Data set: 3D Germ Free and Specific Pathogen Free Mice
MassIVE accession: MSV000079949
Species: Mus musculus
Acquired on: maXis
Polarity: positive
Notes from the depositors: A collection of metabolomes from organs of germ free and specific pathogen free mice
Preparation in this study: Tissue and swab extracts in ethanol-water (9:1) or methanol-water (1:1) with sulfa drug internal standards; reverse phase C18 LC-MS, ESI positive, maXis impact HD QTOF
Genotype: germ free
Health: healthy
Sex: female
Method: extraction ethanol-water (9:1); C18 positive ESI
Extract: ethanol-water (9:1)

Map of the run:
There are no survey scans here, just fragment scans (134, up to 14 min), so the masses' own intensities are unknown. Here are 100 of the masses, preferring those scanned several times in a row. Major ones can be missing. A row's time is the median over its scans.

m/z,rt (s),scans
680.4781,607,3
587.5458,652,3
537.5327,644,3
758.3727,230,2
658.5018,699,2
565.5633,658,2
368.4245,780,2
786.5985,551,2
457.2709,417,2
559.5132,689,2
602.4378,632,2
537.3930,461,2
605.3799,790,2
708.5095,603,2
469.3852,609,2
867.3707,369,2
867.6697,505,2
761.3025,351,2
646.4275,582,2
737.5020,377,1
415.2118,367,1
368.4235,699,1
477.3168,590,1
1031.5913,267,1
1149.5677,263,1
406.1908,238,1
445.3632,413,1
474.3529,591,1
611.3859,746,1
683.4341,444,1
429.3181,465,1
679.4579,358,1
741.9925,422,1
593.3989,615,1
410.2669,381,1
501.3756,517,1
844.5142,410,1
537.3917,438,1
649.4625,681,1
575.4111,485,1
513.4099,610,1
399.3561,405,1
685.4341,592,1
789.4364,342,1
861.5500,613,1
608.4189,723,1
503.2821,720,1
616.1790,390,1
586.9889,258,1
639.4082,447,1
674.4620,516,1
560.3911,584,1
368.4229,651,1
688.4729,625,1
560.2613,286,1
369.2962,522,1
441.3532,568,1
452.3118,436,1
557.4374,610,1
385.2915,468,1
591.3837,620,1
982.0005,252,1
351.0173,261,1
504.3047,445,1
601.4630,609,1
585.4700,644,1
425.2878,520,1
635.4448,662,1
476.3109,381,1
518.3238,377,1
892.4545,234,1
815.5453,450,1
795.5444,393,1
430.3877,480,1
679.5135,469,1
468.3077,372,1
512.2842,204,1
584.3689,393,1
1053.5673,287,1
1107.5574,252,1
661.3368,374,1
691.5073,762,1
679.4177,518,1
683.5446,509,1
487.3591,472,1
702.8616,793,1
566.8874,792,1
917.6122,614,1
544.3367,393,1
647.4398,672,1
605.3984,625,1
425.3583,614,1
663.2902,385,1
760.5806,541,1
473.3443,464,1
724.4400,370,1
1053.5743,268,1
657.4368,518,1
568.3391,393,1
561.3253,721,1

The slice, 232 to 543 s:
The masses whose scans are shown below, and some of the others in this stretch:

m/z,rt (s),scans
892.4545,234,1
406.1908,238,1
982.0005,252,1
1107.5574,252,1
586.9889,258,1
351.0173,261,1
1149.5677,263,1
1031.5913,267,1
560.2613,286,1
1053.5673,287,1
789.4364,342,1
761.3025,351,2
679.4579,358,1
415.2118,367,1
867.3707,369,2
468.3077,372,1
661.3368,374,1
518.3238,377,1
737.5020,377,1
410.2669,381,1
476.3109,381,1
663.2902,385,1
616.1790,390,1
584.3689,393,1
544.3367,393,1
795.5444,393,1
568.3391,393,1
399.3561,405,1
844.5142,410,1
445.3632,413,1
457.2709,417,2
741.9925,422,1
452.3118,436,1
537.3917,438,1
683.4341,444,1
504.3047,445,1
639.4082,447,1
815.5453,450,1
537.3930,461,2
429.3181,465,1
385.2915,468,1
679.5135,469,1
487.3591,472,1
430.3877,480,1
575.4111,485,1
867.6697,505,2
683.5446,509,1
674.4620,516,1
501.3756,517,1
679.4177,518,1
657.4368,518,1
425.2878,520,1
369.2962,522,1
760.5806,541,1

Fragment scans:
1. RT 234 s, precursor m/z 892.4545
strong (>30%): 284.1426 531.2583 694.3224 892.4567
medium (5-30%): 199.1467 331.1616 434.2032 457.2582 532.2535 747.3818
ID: Likely formula C44H61N9O11 ([M+H]+, ion C44H62N9O11+). A better scan would help confirm this. (p = 0.71).
Candidates for C44H61N9O11 [M+H]+, with the chance of each:
  CC(C)C(N)C(=O)NC(C(=O)NC(Cc1ccc(O)cc1)C(=O)N1CCCC1C(=O)NC(Cc1c[nH]c2ccccc12)C(=O)NC(C(=O)NC(CCC(N)=O)C(=O)O)C(C)O)C(C)C 28%
  CC(C)C(N)C(=O)NC(C(=O)NC(Cc1ccc(O)cc1)C(=O)N1CCCC1C(=O)NC(Cc1c[nH]c2ccccc12)C(=O)NC(C(=O)NC(CCC(=O)O)C(N)=O)C(C)O)C(C)C (in silico) 4%
  not listed 68%

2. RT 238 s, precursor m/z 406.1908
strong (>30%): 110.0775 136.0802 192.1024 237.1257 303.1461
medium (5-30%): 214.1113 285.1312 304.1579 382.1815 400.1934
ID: Not annotated.

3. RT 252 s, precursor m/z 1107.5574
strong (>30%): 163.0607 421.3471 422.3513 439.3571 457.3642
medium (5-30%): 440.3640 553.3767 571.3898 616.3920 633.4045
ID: Tentatively Soyasaponin A2, CC1(C)CC2C3=CCC4C5(C)CCC(OC6OC(C(=O)O)C(O)C(O)C6OC6OC(CO)C(O)C(O)C6O)C(C)(CO)C5CCC4(C)C3(C)CCC2(C)C(OC2OCC(O)C(OC3OC(CO)C(O)C(O)C3O)C2O)C1O or a related isomer (C53H86O24, [M+H]+). (p = 0.52).
Peak assignments:
  633.4045 C29H61O14+
  440.3640 C30H48O2+•
  439.3571 C30H47O2+
  421.3471 C30H45O+
  163.0607 C6H11O5+

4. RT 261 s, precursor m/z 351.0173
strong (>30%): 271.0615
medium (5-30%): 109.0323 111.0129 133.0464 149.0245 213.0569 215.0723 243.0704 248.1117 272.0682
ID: Best ion formula, uncertain: C15H11O8S+. A better scan would help confirm this.

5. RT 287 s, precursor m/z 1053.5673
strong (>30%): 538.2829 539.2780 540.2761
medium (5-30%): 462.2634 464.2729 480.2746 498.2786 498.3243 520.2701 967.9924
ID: Best ion formula, uncertain: C52H90N2NaO14S2+.

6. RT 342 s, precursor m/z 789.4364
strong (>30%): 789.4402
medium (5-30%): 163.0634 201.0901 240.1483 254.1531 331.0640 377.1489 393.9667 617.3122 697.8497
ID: Best ion formula, uncertain: C41H66NaO13+.

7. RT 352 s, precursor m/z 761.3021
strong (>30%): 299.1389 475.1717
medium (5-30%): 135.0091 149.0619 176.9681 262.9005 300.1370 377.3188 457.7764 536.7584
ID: Best ion formula, uncertain: C39H45N4O12+. (p = 0.58). Class: Tetrapyrroles and derivatives.
Peak assignments:
  475.1717 C23H27N2O9+
  299.1389 C17H19N2O3+
Candidates for C39H44N4O12 [M+H]+, with the chance of each:
  Bilirubin glucuronide, C=CC1=C(C)C(=Cc2[nH]c(Cc3[nH]c(C=C4NC(=O)C(C)=C4C=C)c(C)c3CCC(=O)O)c(CCC(=O)OC3OC(C(=O)O)C(O)C(O)C3O)c2C)NC1=O 15%
  mono(glucosyluronic acid)bilirubin, C=CC1=C(C)C(=Cc2[nH]c(Cc3[nH]c(C=C4NC(=O)C(C)=C4C=C)c(C)c3CCC(=O)OC3OC(C(=O)O)C(O)C(O)C3O)c(CCC(=O)O)c2C)NC1=O 11%
  C=CC1=C(C)C(=Cc2[nH]c(Cc3[nH]c(C=C4NC(=O)C(C)=C4C=C)c(C)c3CCC(=O)O)c(CCC(=O)OC3C(O)OC(C(=O)O)C(O)C3O)c2C)NC1=O 6%
  C=CC1=C(C)C(=Cc2[nH]c(Cc3[nH]c(C=C4NC(=O)C(C)=C4C=C)c(C)c3CCC(=O)OC3C(O)C(O)OC(C(=O)O)C3O)c(CCC(=O)O)c2C)NC1=O 5%
  not listed 63%

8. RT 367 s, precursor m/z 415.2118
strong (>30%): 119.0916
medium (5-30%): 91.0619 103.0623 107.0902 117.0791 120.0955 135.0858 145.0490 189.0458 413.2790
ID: Best ion formula, uncertain: C24H31O6+. A better scan would help confirm this.

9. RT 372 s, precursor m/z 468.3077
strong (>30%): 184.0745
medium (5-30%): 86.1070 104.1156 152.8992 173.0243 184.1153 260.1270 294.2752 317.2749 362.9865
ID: Best ion formula, uncertain: C22H47NO7P+.

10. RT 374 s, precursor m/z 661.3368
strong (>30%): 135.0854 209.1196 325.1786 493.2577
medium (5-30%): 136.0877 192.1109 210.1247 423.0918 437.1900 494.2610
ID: Best ion formula, uncertain: C39H49O9+. A better scan would help confirm this.

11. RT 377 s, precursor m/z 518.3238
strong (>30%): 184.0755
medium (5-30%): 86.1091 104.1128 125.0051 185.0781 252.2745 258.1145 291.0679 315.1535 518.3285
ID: Likely the lipid LPC 18:3 (C26H48NO7P, [M+H]+). (p = 0.71).
Peak assignments:
  518.3285 C26H49NO7P+ precursor
  184.0755 C12H10NO+

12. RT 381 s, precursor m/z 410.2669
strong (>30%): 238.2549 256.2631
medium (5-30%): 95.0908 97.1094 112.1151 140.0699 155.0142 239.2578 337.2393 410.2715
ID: Best ion formula, uncertain: C19H41NO6P+.

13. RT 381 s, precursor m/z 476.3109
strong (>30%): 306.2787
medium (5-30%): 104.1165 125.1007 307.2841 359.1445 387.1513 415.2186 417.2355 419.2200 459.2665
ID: Likely formula C26H41N3O5 ([M+H]+, ion C26H42N3O5+). (p = 0.89).
Peak assignments:
  306.2787 C20H36NO+
Candidates for C26H41N3O5 [M+H]+, with the chance of each:
  CC(C)CC(C=O)NC(=O)C(CC(C)C)NC(=O)C(CC(C)C)NC(=O)OCc1ccccc1 47%
  CCCCC(C=O)NC(=O)C(CC(C)C)NC(=O)C(CC(C)C)NC(=O)OCc1ccccc1 7%
  not listed 46%

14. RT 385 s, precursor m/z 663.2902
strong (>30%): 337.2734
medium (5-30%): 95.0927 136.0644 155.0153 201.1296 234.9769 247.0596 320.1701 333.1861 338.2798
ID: Not annotated.

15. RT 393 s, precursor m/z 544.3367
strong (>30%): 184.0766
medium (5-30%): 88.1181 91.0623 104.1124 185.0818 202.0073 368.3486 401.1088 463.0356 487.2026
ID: Likely formula C28H50NO7P ([M+H]+, ion C28H51NO7P+). A better scan would help confirm this. (p = 0.72).
Peak assignments:
  184.0766 C12H10NO+

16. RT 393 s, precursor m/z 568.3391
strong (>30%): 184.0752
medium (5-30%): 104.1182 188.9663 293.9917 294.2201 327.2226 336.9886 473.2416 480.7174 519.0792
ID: A weak lead: LPC 22:6, C30H50NO7P, [M+H]+. (p = 0.62).
Peak assignments:
  184.0752 C12H10NO+

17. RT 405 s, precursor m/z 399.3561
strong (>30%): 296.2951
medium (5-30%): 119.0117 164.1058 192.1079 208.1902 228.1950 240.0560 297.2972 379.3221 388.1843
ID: Best ion formula, uncertain: C23H47N2O3+. (p = 0.66).
Peak assignments:
  296.2951 C19H38NO+
  228.1950 C13H26NO2+
Candidates for C23H46N2O3 [M+H]+, with the chance of each:
  pendecamaine, CCCCCCCCCCCCCCCC(=O)NCCC[N+](C)(C)CC(=O)[O-] 47%
  not listed 53%

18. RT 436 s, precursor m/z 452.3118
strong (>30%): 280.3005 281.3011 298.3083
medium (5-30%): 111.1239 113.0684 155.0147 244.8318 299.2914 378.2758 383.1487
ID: Best ion formula, uncertain: C22H47NO6P+.

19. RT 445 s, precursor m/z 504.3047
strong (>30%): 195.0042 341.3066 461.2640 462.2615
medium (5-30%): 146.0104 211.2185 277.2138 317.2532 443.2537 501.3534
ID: Likely the lipid LPE 18:0 (C23H48NO7P, [M+Na]+). (p = 0.75).
Peak assignments:
  462.2615 C20H42NNaO7P+
  461.2640 C21H43NaO7P+
  443.2537 C21H41NaO6P+
  341.3066 C21H41O3+
  277.2138 C16H30NaO2+

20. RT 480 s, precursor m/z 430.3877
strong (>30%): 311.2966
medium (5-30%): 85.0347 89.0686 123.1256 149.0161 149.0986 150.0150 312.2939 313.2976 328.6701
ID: Best ion formula, uncertain: C25H52NO4+. A better scan would help confirm this.

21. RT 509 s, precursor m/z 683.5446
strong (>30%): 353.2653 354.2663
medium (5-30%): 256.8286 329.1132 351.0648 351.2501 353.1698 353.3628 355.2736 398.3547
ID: The ion is C38H76NaO8+. A better scan would help confirm this. (p = 0.92).
Peak assignments:
  353.2653 C19H38NaO4+
  351.2501 C19H36NaO4+

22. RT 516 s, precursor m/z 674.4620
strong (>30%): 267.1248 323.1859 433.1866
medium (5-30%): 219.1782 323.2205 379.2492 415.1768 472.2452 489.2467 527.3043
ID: Best ion formula, uncertain: C39H64NO8+. (p = 0.78).
Peak assignments:
  489.2467 C27H37O8+
  472.2452 C27H36O7+•
  433.1866 C23H29O8+
  379.2492 C22H35O5+
  323.2205 C19H31O4+
  323.1859 C18H27O5+
  267.1248 C17H17NO2+•

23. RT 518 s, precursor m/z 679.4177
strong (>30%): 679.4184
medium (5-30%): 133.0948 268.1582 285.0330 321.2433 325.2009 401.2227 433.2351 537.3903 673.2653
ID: The ion is C39H60NaO8+. This ion alone may not settle the call.

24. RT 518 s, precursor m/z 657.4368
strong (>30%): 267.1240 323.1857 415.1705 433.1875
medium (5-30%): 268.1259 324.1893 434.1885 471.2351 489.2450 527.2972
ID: Tentatively CC(C)(C)c1cc(CCC(=O)OCC(CO)(CO)COC(=O)CCc2cc(C(C)(C)C)c(O)c(C(C)(C)C)c2)cc(C(C)(C)C)c1O (C39H60O8, [M+H]+). (p = 0.60). Class: Benzene and substituted derivatives.
Peak assignments:
  527.2972 C31H43O7+
  471.2351 C27H35O7+
  433.1875 C23H29O8+
  323.1857 C18H27O5+
  267.1240 C14H19O5+
Candidates for C39H60O8 [M+H]+, with the chance of each:
  CC(C)(C)c1cc(CCC(=O)OCC(CO)(CO)COC(=O)CCc2cc(C(C)(C)C)c(O)c(C(C)(C)C)c2)cc(C(C)(C)C)c1O 60%
  CC(C)(C)c1cc(CCC(=O)OCC(C)(COC(=O)CCc2cc(C(C)(C)C)c(O)c(C(C)(C)C)c2)C(O)O)cc(C(C)(C)C)c1O 7%
  not listed 33%

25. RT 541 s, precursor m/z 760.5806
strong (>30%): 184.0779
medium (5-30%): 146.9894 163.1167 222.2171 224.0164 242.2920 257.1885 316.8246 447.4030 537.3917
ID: The ion is C42H83NO8P+. A better scan would help confirm this. Some main peaks are unassigned, so the spectrum may be mixed.

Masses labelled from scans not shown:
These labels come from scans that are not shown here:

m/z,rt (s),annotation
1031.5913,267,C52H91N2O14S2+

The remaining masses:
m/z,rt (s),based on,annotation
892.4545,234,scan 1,probably C44H61N9O11 [M+H]+
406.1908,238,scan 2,unlabelled
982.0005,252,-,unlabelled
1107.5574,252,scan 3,"tentatively Soyasaponin A2 or an isomer, C53H86O24 [M+H]+"
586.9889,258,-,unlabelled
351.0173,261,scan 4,tentatively C15H11O8S+
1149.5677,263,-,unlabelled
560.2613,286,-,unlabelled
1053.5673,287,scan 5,tentatively C52H90N2NaO14S2+
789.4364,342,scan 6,tentatively C41H66NaO13+
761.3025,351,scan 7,tentatively C39H45N4O12+
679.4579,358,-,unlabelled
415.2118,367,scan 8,tentatively C24H31O6+
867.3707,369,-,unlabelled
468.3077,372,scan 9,tentatively C22H47NO7P+
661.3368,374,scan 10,tentatively C39H49O9+
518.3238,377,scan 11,"likely LPC 18:3, C26H48NO7P [M+H]+"
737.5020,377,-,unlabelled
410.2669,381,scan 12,tentatively C19H41NO6P+
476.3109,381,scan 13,probably C26H41N3O5 [M+H]+
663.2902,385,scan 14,unlabelled
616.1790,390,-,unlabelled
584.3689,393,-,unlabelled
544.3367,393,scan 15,probably C28H50NO7P [M+H]+
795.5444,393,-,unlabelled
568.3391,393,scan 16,"tentatively LPC 22:6, C30H50NO7P [M+H]+"
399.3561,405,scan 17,tentatively C23H47N2O3+
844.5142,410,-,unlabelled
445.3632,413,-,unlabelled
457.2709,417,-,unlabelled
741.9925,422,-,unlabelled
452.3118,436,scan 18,tentatively C22H47NO6P+
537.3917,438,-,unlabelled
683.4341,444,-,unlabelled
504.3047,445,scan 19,"likely LPE 18:0, C23H48NO7P [M+Na]+"
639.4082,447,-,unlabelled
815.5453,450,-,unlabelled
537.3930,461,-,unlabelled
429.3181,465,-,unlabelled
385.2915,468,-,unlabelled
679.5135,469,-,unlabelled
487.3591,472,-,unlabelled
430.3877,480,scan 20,tentatively C25H52NO4+
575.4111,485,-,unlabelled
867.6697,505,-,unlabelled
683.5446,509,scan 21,probably C38H76NaO8+
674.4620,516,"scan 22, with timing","probably [M+NH4]+ of the molecule that gives 657.4368 (C39H60O8), usually a lab contaminant"
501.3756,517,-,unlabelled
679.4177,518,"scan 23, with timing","probably [M+Na]+ of the molecule that gives 657.4368 (C39H60O8), usually a lab contaminant"
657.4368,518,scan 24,"tentatively CC(C)(C)c1cc(CCC(=O)OCC(CO)(CO)COC(=O)CCc2cc(C(C)(C)C)c(O)c(C(C)(C)C)c2)cc(C(C)(C)C)c1O, C39H60O8 [M+H]+, usually a lab contaminant"
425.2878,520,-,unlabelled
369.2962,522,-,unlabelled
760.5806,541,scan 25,probably C42H83NO8P+ (the spectrum may be mixed)

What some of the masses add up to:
- At 518 s, 3 masses probably come from one molecule, tentatively CC(C)(C)c1cc(CCC(=O)OCC(CO)(CO)COC(=O)CCc2cc(C(C)(C)C)c(O)c(C(C)(C)C)c2)cc(C(C)(C)C)c1O (C39H60O8), usually a lab contaminant: 657.4368 [M+H]+, 679.4177 [M+Na]+ and 674.4620 [M+NH4]+.